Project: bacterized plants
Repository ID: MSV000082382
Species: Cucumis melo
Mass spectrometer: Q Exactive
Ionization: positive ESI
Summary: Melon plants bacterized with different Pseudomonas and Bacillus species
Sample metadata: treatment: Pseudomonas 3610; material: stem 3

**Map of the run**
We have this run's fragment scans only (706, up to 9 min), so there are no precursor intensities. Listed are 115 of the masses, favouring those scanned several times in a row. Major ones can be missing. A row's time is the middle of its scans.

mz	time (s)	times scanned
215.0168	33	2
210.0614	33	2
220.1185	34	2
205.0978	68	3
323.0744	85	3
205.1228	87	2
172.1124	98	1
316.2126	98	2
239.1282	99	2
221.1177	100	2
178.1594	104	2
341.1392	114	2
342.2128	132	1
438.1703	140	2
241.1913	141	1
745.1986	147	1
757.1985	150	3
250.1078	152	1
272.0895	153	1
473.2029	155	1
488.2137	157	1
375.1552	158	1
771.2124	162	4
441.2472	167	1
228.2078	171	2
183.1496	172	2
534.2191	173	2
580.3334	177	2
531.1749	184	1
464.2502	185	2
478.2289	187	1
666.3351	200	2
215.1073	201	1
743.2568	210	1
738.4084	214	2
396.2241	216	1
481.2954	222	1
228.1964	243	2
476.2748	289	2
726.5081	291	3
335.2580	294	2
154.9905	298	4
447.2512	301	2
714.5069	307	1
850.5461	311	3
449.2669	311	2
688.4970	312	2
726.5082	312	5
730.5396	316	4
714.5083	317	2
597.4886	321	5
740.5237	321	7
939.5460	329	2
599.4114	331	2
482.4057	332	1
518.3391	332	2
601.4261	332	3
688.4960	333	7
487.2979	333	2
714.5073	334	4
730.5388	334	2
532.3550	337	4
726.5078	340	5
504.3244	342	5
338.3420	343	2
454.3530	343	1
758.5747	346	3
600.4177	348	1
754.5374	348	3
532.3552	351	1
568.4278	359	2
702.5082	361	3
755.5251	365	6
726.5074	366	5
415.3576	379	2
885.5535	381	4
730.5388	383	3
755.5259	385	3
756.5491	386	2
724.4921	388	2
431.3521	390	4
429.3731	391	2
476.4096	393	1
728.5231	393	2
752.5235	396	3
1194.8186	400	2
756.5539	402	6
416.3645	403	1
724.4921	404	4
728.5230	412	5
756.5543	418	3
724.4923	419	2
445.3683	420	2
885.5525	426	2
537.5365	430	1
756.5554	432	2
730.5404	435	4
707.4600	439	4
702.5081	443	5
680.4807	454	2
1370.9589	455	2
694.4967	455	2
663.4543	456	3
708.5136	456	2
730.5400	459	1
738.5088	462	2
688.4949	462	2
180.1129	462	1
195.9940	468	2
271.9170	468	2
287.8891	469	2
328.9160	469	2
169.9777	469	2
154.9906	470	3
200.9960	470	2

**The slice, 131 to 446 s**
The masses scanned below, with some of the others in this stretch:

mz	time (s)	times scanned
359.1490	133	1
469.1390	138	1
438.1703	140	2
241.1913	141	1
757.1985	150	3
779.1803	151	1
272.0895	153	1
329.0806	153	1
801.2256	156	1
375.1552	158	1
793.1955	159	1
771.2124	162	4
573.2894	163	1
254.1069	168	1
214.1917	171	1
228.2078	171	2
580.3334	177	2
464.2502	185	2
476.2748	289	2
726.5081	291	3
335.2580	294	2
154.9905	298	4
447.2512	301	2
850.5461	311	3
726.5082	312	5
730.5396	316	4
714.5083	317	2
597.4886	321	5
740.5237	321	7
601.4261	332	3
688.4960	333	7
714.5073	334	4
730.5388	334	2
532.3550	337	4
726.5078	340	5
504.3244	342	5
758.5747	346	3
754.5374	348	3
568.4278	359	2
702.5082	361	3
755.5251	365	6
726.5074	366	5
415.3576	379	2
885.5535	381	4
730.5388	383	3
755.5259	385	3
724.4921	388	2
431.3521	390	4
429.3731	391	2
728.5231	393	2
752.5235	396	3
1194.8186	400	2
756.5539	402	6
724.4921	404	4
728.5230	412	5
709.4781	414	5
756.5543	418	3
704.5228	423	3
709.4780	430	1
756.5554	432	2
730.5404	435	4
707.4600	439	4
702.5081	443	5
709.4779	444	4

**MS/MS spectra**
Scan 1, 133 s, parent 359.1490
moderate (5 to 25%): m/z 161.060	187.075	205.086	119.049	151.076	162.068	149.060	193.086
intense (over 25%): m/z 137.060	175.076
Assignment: Tentatively COc1cc(C(O)C(CO)Oc2ccc(C=CCO)cc2OC)ccc1O (C20H24O7, [M+H-H2O]+). (p = 0.59).
Fragment ions:
  119.049 = C8H7O+
  137.060 = C8H9O2+
  149.060 = C9H9O2+
  151.076 = C9H11O2+
  161.060 = C10H9O2+ (loss of C10H14O4)
  162.068 = C10H10O2+•
  175.076 = C11H11O2+ (loss of C9H12O4)
  187.075 = C12H11O2+ (loss of C8H12O4)
  193.086 = C11H13O3+ (loss of C9H10O3)
  205.086 = C12H13O3+ (loss of C8H10O3)
Structure candidates for C20H24O7 [M+H-H2O]+, most likely first:
  COc1cc(C(O)C(CO)Oc2ccc(C=CCO)cc2OC)ccc1O 0.59
  something else 0.41

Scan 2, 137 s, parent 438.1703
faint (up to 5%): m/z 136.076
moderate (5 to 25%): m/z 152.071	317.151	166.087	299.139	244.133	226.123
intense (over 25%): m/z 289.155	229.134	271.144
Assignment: By mass alone: 152.071 C8H10NO2+. Tentative formulas, best first: C20H28N3O6S+, score 0.40. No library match.

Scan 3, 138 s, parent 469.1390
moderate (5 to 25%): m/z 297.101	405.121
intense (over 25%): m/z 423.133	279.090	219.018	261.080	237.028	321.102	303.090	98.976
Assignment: Losses from the precursor: CH2O2 to 423.133, CH2O2 + H2O to 405.121. Tentative formulas, best first: C19H25N4O8S+, score 0.24. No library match.

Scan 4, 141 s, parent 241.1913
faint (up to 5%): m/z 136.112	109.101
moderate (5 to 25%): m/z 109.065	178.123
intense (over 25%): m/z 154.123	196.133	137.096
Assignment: C13H25N2O2+; most likely C13H24N2O2 as [M+H]+. No structure assigned. (p = 0.83).
Fragment ions:
  109.065 = C7H9O+ (loss of C6H16N2O)
  136.112 = C9H14N+ (loss of C4H11NO2)
  137.096 = C9H13O+ (loss of C4H12N2O)
  154.123 = C9H16NO+ (loss of C4H9NO)
  178.123 = C11H16NO+
  196.133 = C11H18NO2+ (loss of C2H7N)

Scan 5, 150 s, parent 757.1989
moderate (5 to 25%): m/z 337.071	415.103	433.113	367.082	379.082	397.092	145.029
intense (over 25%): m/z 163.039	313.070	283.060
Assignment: [M+H]+ of C36H36O18; a weak lead is O=C(C=Cc1ccc(O)c(O)c1)OCC1OC(OC2C(c3c(O)cc4oc(-c5ccc(O)cc5)cc(=O)c4c3O)OC(CO)C(O)C2O)C(O)C(O)C1O or something close to it. (p = 0.53). Likely class: Flavonoids.
Fragment ions:
  145.029 = C9H5O2+
  163.039 = C9H7O3+
  283.060 = C16H11O5+
  313.070 = C17H13O6+
  337.071 = C19H13O6+
  367.082 = C20H15O7+
  379.082 = C21H15O7+
  397.092 = C21H17O8+
  415.103 = C21H19O9+
  433.113 = C21H21O10+
Structure candidates for C36H36O18 [M+H]+, most likely first:
  O=C(C=Cc1ccc(O)c(O)c1)OCC1OC(OC2C(c3c(O)cc4oc(-c5ccc(O)cc5)cc(=O)c4c3O)OC(CO)C(O)C2O)C(O)C(O)C1O 0.23
  Isovitexin 7-O-(6'''-caffeoyl)-glucopyranoside, O=C(C=Cc1ccc(O)c(O)c1)OCC1OC(Oc2cc3oc(-c4ccc(O)cc4)cc(=O)c3c(O)c2C2OC(CO)C(O)C(O)C2O)C(O)C(O)C1O 0.08
  something else 0.69

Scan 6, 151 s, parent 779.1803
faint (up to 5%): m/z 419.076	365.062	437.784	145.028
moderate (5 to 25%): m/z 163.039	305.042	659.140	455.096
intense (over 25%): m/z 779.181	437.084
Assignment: Comes out with scan 5, and the two masses fit one molecule, C36H36O18, as [M+H]+ there and [M+Na]+ here. Going by this scan only: [M+Na]+ of C36H36O18; a weak lead is Isovitexin 7-O-(6'''-caffeoyl)-glucopyranoside, O=C(C=Cc1ccc(O)c(O)c1)OCC1OC(Oc2cc3oc(-c4ccc(O)cc4)cc(=O)c3c(O)c2C2OC(CO)C(O)C(O)C2O)C(O)C(O)C1O or something close to it. (p = 0.53). Likely class: Flavonoids.
Fragment ions:
  145.028 = C9H5O2+
  163.039 = C9H7O3+
  305.042 = C16H10NaO5+
  365.062 = C18H14NaO7+
  437.084 = C21H18NaO9+
  779.181 = precursor
Structure candidates for C36H36O18 [M+Na]+, most likely first:
  Isovitexin 7-O-(6'''-caffeoyl)-glucopyranoside, O=C(C=Cc1ccc(O)c(O)c1)OCC1OC(Oc2cc3oc(-c4ccc(O)cc4)cc(=O)c3c(O)c2C2OC(CO)C(O)C(O)C2O)C(O)C(O)C1O 0.13
  O=C(C=Cc1ccc(O)c(O)c1)OCC1OC(OC2C(c3c(O)cc4oc(-c5ccc(O)cc5)cc(=O)c4c3O)OC(CO)C(O)C2O)C(O)C(O)C1O 0.06
  something else 0.81

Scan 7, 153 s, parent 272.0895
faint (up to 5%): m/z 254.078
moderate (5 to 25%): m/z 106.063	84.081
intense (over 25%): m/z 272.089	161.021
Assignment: C13H15NNaO4+; most likely C13H15NO4 as [M+Na]+. No structure assigned. (p = 0.78).
Fragment ions:
  84.081 = C5H10N+ (loss of C8H5NaO4)
  106.063 = C5H9NNa+ (loss of C8H6O4)
  161.021 = C7H6NaO3+ (loss of C6H9NO)
  254.078 = C13H13NNaO3+ (loss of H2O)
  272.089 = precursor
Structure candidates for C13H15NO4 [M+Na]+, most likely first:
  1-(3-hydroxybenzoyl)piperidine-2-carboxylic acid, O=C(O)C1CCCCN1C(=O)c1cccc(O)c1 0.17
  something else 0.83

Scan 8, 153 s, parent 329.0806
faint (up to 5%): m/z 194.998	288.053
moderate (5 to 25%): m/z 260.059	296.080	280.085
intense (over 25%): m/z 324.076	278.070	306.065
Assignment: Likely metal adduct ion. (p = 0.52)

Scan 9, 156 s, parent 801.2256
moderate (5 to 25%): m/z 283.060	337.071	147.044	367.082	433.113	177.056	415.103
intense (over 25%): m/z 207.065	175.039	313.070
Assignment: [M+H]+ of C38H40O19; a weak lead is 6'''-O-Sinapoylsaponarin, COc1cc(C=CC(=O)OCC2OC(Oc3cc4oc(-c5ccc(O)cc5)cc(=O)c4c(O)c3C3OC(CO)C(O)C(O)C3O)C(O)C(O)C2O)cc(OC)c1O or something close to it. (p = 0.52).
Fragment ions:
  147.044 = C9H7O2+
  175.039 = C10H7O3+
  177.056 = C10H9O3+
  207.065 = C11H11O4+
  283.060 = C16H11O5+
  313.070 = C17H13O6+
  337.071 = C19H13O6+
  367.082 = C20H15O7+
  415.103 = C21H19O9+
  433.113 = C21H21O10+
Structure candidates for C38H40O19 [M+H]+, most likely first:
  6'''-O-Sinapoylsaponarin, COc1cc(C=CC(=O)OCC2OC(Oc3cc4oc(-c5ccc(O)cc5)cc(=O)c4c(O)c3C3OC(CO)C(O)C(O)C3O)C(O)C(O)C2O)cc(OC)c1O 0.15
  2''-O-(6-sinapoylglucosyl)isovitexin, COc1cc(C=CC(=O)OCC2OC(OC3C(c4c(O)cc5oc(-c6ccc(O)cc6)cc(=O)c5c4O)OC(CO)C(O)C3O)C(O)C(O)C2O)cc(OC)c1O 0.09
  something else 0.76

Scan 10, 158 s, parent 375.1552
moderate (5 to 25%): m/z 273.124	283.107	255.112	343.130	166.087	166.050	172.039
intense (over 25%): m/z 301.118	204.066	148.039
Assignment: C19H23N2O6+; most likely C19H22N2O6 as [M+H]+. No structure assigned. (p = 0.86).
Fragment ions:
  148.039 = C8H6NO2+
  166.050 = C8H8NO3+
  166.087 = C9H12NO2+
  172.039 = C10H6NO2+
  204.066 = C11H10NO3+ (loss of C8H13NO3)
  255.112 = C15H15N2O2+ (loss of C4H8O4)
  273.124 = C15H17N2O3+ (loss of C4H6O3)
  283.107 = C16H15N2O3+ (loss of C3H8O3)
  301.118 = C16H17N2O4+ (loss of C3H6O2)
  343.130 = C18H19N2O5+ (loss of CH4O)

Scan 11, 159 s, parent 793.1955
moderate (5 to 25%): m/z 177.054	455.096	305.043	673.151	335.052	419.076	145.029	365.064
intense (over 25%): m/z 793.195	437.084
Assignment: C37H38NaO18+; most likely C37H38O18 as [M+Na]+. No structure assigned. (p = 0.99). Likely class: Flavonoids.
Fragment ions:
  145.029 = C9H5O2+
  177.054 = C10H9O3+
  305.043 = C16H10NaO5+
  335.052 = C17H12NaO6+
  365.064 = C18H14NaO7+
  437.084 = C21H18NaO9+
  673.151 = C33H30NaO14+ (loss of C4H8O4)
  793.195 = precursor
Structure candidates for C37H38O18 [M+Na]+, most likely first:
  2''-O-(6-feruloylglucosyl)isovitexin, COc1cc(C=CC(=O)OCC2OC(OC3C(c4c(O)cc5oc(-c6ccc(O)cc6)cc(=O)c5c4O)OC(CO)C(O)C3O)C(O)C(O)C2O)ccc1O 0.27
  6'''-Feruloylsaponarin, COc1cc(C=CC(=O)OCC2OC(Oc3cc4oc(-c5ccc(O)cc5)cc(=O)c4c(O)c3C3OC(CO)C(O)C(O)C3O)C(O)C(O)C2O)ccc1O 0.12
  something else 0.61

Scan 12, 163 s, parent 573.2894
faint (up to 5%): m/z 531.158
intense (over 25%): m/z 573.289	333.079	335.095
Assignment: C26H46NaO12+; most likely C26H46O12 as [M+Na]+. No structure assigned. (p = 0.78).
Fragment ions:
  333.079 = C11H18NaO10+
  335.095 = C11H20NaO10+
  573.289 = precursor

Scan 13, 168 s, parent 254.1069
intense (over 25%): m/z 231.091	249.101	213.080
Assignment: Likely metal adduct ion. (p = 0.59)

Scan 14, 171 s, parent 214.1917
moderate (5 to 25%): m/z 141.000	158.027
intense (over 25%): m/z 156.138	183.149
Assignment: Ion formula probably C11H24N3O+. (p = 0.72).
Fragment ions:
  156.138 = C9H18NO+ (loss of C2H6N2)
  183.149 = C10H19N2O+ (loss of CH5N)

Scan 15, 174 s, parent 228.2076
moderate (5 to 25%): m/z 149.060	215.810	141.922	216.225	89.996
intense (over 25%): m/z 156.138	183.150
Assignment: C12H26N3O+; most likely C12H25N3O as [M+H]+. No structure assigned. This scan alone may not settle the call. (p = 0.72).
Fragment ions:
  156.138 = C9H18NO+ (loss of C3H8N2)
  183.150 = C10H19N2O+ (loss of C2H7N)

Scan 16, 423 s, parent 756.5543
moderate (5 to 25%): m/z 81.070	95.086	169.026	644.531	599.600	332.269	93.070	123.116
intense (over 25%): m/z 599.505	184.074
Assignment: Ion formula C42H79NO8P+; adduct and structure open. (p = 0.93). Likely class: Glycerophospholipids.
Fragment ions:
  81.070 = C6H9+
  93.070 = C7H9+
  95.086 = C7H11+
  123.116 = C9H15+
  169.026 = C4H10O5P+
  184.074 = C5H15NO4P+
  599.505 = C39H67O4+

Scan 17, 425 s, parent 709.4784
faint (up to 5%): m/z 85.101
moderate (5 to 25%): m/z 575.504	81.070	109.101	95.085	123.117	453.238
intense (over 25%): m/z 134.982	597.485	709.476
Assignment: C38H71NaO8P+; most likely C38H71O8P as [M+Na]+. No structure assigned. (p = 0.99).
Fragment ions:
  81.070 = C6H9+
  85.101 = C6H13+
  95.085 = C7H11+
  109.101 = C8H13+
  123.117 = C9H15+
  134.982 = CH5NaO4P+
  453.238 = C22H39NaO6P+
  575.504 = C37H67O4+ (loss of CH4NaO4P)
  709.476 = precursor

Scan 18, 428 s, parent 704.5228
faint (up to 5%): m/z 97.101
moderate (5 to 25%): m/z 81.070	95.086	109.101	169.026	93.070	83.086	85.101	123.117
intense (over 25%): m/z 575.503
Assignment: Ion formula C38H75NO8P+; adduct and structure open. (p = 1.00). Likely class: Glycerophospholipids.
Fragment ions:
  81.070 = C6H9+
  83.086 = C6H11+
  85.101 = C6H13+
  93.070 = C7H9+
  95.086 = C7H11+
  97.101 = C7H13+
  109.101 = C8H13+
  123.117 = C9H15+
  169.026 = C4H10O5P+
  575.503 = C37H67O4+

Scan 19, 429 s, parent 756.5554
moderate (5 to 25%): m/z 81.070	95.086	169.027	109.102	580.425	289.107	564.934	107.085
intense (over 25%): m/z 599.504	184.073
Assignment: Lipid: PC 34:3 (C42H78NO8P, [M+H]+).
Fragment ions:
  81.070 = C6H9+
  95.086 = C7H11+
  107.085 = C8H11+
  109.102 = C8H13+
  169.027 = C4H10O5P+
  184.073 = C5H15NO4P+
  289.107 = C16H17O5+
  599.504 = C39H67O4+

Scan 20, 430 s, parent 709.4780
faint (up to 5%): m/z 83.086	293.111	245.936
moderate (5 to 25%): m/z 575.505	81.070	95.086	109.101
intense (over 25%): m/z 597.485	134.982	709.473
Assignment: C38H71NaO8P+; most likely C38H71O8P as [M+Na]+. No structure assigned. (p = 0.99). Likely class: Glycerophospholipids.
Fragment ions:
  81.070 = C6H9+
  95.086 = C7H11+
  109.101 = C8H13+
  134.982 = CH5NaO4P+
  575.505 = C37H67O4+ (loss of CH4NaO4P)
  709.473 = precursor

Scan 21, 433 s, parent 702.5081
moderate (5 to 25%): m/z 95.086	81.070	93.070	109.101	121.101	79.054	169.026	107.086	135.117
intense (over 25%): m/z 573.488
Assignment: Ion formula C38H73NO8P+; adduct and structure open. (p = 0.99). Likely class: Glycerophospholipids.
Fragment ions:
  79.054 = C6H7+
  81.070 = C6H9+
  93.070 = C7H9+
  95.086 = C7H11+
  107.086 = C8H11+
  109.101 = C8H13+
  121.101 = C9H13+
  135.117 = C10H15+
  169.026 = C4H10O5P+
  573.488 = C37H65O4+

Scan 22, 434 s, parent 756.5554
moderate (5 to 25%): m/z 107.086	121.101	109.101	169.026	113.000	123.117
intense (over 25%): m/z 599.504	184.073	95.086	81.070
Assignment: Lipid: PC 34:3 (C42H78NO8P, [M+H]+).
Fragment ions:
  81.070 = C6H9+
  95.086 = C7H11+
  107.086 = C8H11+
  109.101 = C8H13+
  113.000 = CH6O4P+
  121.101 = C9H13+
  123.117 = C9H15+
  169.026 = C4H10O5P+
  184.073 = C5H15NO4P+
  599.504 = C39H67O4+

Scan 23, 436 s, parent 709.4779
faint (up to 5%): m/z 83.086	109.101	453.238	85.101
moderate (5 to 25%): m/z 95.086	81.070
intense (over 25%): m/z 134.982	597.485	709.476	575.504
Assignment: C38H71NaO8P+; most likely C38H71O8P as [M+Na]+. No structure assigned. (p = 0.99). Likely class: Glycerophospholipids.
Fragment ions:
  81.070 = C6H9+
  83.086 = C6H11+
  95.086 = C7H11+
  109.101 = C8H13+
  134.982 = CH5NaO4P+
  709.476 = precursor

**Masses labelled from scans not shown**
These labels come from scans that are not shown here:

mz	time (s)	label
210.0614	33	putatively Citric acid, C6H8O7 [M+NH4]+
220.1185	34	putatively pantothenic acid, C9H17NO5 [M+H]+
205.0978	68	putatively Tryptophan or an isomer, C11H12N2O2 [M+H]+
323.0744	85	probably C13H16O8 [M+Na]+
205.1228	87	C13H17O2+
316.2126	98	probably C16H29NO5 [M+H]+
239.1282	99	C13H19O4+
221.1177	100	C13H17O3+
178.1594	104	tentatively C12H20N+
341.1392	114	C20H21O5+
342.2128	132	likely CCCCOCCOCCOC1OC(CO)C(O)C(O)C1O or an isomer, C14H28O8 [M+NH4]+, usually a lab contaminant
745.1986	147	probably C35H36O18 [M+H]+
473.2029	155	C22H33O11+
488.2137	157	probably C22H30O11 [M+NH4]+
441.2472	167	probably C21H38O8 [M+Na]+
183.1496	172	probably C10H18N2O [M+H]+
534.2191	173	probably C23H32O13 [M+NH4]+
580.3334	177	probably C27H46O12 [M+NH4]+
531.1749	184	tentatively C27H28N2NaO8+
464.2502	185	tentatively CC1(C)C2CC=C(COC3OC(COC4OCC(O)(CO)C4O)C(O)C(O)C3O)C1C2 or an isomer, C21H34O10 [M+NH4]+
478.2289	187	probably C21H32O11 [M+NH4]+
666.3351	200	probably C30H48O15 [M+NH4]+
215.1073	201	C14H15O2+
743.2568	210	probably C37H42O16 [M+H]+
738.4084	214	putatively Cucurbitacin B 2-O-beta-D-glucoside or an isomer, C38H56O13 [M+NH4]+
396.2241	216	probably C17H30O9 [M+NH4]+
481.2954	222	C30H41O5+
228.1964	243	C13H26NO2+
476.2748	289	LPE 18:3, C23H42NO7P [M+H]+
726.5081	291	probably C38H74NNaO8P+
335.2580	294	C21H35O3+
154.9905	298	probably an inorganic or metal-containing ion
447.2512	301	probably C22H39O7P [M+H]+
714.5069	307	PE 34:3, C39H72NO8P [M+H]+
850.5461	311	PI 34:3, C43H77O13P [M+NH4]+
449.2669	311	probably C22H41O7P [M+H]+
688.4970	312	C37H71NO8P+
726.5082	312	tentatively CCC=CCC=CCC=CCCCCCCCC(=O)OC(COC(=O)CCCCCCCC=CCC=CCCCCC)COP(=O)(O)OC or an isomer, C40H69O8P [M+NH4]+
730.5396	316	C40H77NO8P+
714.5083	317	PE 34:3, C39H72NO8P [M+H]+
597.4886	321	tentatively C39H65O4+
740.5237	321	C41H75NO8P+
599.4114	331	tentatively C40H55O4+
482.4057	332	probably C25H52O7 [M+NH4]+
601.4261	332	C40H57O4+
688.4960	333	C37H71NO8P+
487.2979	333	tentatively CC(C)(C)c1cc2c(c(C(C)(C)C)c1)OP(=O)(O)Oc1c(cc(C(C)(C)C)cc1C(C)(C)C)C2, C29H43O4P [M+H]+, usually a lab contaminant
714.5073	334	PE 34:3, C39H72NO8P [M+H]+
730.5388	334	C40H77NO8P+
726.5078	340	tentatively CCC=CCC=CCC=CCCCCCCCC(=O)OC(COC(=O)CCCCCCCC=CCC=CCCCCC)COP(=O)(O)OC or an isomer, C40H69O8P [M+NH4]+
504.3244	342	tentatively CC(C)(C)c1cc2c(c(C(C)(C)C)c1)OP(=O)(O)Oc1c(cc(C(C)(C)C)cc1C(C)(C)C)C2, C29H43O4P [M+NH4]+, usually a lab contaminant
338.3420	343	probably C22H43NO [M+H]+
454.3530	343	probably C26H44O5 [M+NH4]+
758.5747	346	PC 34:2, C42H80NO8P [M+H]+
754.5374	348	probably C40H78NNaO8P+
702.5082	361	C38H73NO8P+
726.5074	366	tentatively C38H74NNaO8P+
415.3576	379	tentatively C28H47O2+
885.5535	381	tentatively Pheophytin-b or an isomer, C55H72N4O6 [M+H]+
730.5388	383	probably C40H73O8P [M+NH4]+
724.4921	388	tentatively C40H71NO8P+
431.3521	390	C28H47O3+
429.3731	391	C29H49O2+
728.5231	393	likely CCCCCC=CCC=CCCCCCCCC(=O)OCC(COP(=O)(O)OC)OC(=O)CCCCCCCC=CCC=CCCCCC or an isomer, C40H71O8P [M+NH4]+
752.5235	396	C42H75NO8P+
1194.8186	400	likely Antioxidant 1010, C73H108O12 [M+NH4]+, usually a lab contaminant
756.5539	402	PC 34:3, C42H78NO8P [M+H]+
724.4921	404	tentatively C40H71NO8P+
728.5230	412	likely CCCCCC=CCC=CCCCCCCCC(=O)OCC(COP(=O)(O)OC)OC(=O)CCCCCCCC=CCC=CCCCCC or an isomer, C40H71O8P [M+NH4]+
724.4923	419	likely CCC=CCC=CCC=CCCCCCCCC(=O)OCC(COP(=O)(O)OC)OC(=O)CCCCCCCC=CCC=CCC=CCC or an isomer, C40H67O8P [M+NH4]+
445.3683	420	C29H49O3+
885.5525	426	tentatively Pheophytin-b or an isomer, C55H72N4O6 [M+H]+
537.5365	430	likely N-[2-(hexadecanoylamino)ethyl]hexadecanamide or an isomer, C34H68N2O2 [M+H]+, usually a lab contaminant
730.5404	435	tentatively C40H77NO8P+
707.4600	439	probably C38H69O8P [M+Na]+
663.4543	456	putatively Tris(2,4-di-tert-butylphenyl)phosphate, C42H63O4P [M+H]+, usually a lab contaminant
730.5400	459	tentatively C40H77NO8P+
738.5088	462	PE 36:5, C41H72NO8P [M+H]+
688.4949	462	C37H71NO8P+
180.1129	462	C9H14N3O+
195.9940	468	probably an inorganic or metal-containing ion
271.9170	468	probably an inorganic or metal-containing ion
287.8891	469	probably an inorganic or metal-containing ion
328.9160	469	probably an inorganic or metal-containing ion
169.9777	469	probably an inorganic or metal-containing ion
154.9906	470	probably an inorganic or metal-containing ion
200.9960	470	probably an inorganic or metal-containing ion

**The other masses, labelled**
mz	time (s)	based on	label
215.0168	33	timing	probably [M+Na]+ of the molecule that gives 210.0614 (putatively Citric acid)
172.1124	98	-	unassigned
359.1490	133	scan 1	tentatively COc1cc(C(O)C(CO)Oc2ccc(C=CCO)cc2OC)ccc1O, C20H24O7 [M+H-H2O]+
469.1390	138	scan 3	unassigned
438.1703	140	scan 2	unassigned
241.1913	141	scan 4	probably C13H24N2O2 [M+H]+
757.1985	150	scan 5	tentatively O=C(C=Cc1ccc(O)c(O)c1)OCC1OC(OC2C(c3c(O)cc4oc(-c5ccc(O)cc5)cc(=O)c4c3O)OC(CO)C(O)C2O)C(O)C(O)C1O or an isomer, C36H36O18 [M+H]+
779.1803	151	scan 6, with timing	tentatively Isovitexin 7-O-(6'''-caffeoyl)-glucopyranoside or an isomer, C36H36O18 [M+Na]+, though it may just be [M+Na]+ of the molecule that gives 757.1985 (C36H36O18)
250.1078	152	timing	probably [M+H]+ of the molecule that gives 272.0895 (C13H15NO4)
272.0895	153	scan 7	probably C13H15NO4 [M+Na]+
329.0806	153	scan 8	probably a metal adduct ion
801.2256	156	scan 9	tentatively 6'''-O-Sinapoylsaponarin or an isomer, C38H40O19 [M+H]+
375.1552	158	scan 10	probably C19H22N2O6 [M+H]+
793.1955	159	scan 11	probably C37H38O18 [M+Na]+
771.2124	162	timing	probably [M+H]+ of the molecule that gives 793.1955 (C37H38O18)
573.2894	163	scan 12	probably C26H46O12 [M+Na]+
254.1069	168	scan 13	probably a metal adduct ion
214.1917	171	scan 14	tentatively C11H24N3O+
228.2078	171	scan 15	probably C12H25N3O [M+H]+
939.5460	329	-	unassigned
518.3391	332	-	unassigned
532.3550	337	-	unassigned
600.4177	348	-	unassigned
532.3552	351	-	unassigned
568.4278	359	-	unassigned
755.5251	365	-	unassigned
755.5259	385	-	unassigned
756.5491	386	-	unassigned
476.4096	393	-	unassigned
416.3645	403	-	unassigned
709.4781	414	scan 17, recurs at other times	probably C38H71O8P [M+Na]+ (perhaps background, or a peak's tail)
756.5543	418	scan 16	C42H79NO8P+
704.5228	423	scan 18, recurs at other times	C38H75NO8P+ (perhaps background, or a peak's tail)
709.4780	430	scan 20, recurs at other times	probably C38H71O8P [M+Na]+ (perhaps background, or a peak's tail)
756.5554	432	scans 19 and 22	PC 34:3, C42H78NO8P [M+H]+
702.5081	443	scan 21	C38H73NO8P+
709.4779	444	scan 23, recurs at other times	probably C38H71O8P [M+Na]+ (perhaps background, or a peak's tail)
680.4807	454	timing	probably [M+NH4]+ of the molecule that gives 663.4543 (putatively Tris(2,4-di-tert-butylphenyl)phosphate), usually a lab contaminant
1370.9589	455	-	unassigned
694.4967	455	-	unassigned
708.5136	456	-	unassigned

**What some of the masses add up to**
- At 33 s, 2 masses probably come from one molecule, putatively Citric acid (C6H8O7): 210.0614 [M+NH4]+ and 215.0168 [M+Na]+.
- At 153 s, 2 masses probably come from one molecule, C13H15NO4: 272.0895 [M+Na]+ and 250.1078 [M+H]+.
- At 159 s, 2 masses probably come from one molecule, C37H38O18: 793.1955 [M+Na]+ and 771.2124 [M+H]+.
- At 456 s, 2 masses probably come from one molecule, putatively Tris(2,4-di-tert-butylphenyl)phosphate (C42H63O4P), usually a lab contaminant: 663.4543 [M+H]+ and 680.4807 [M+NH4]+.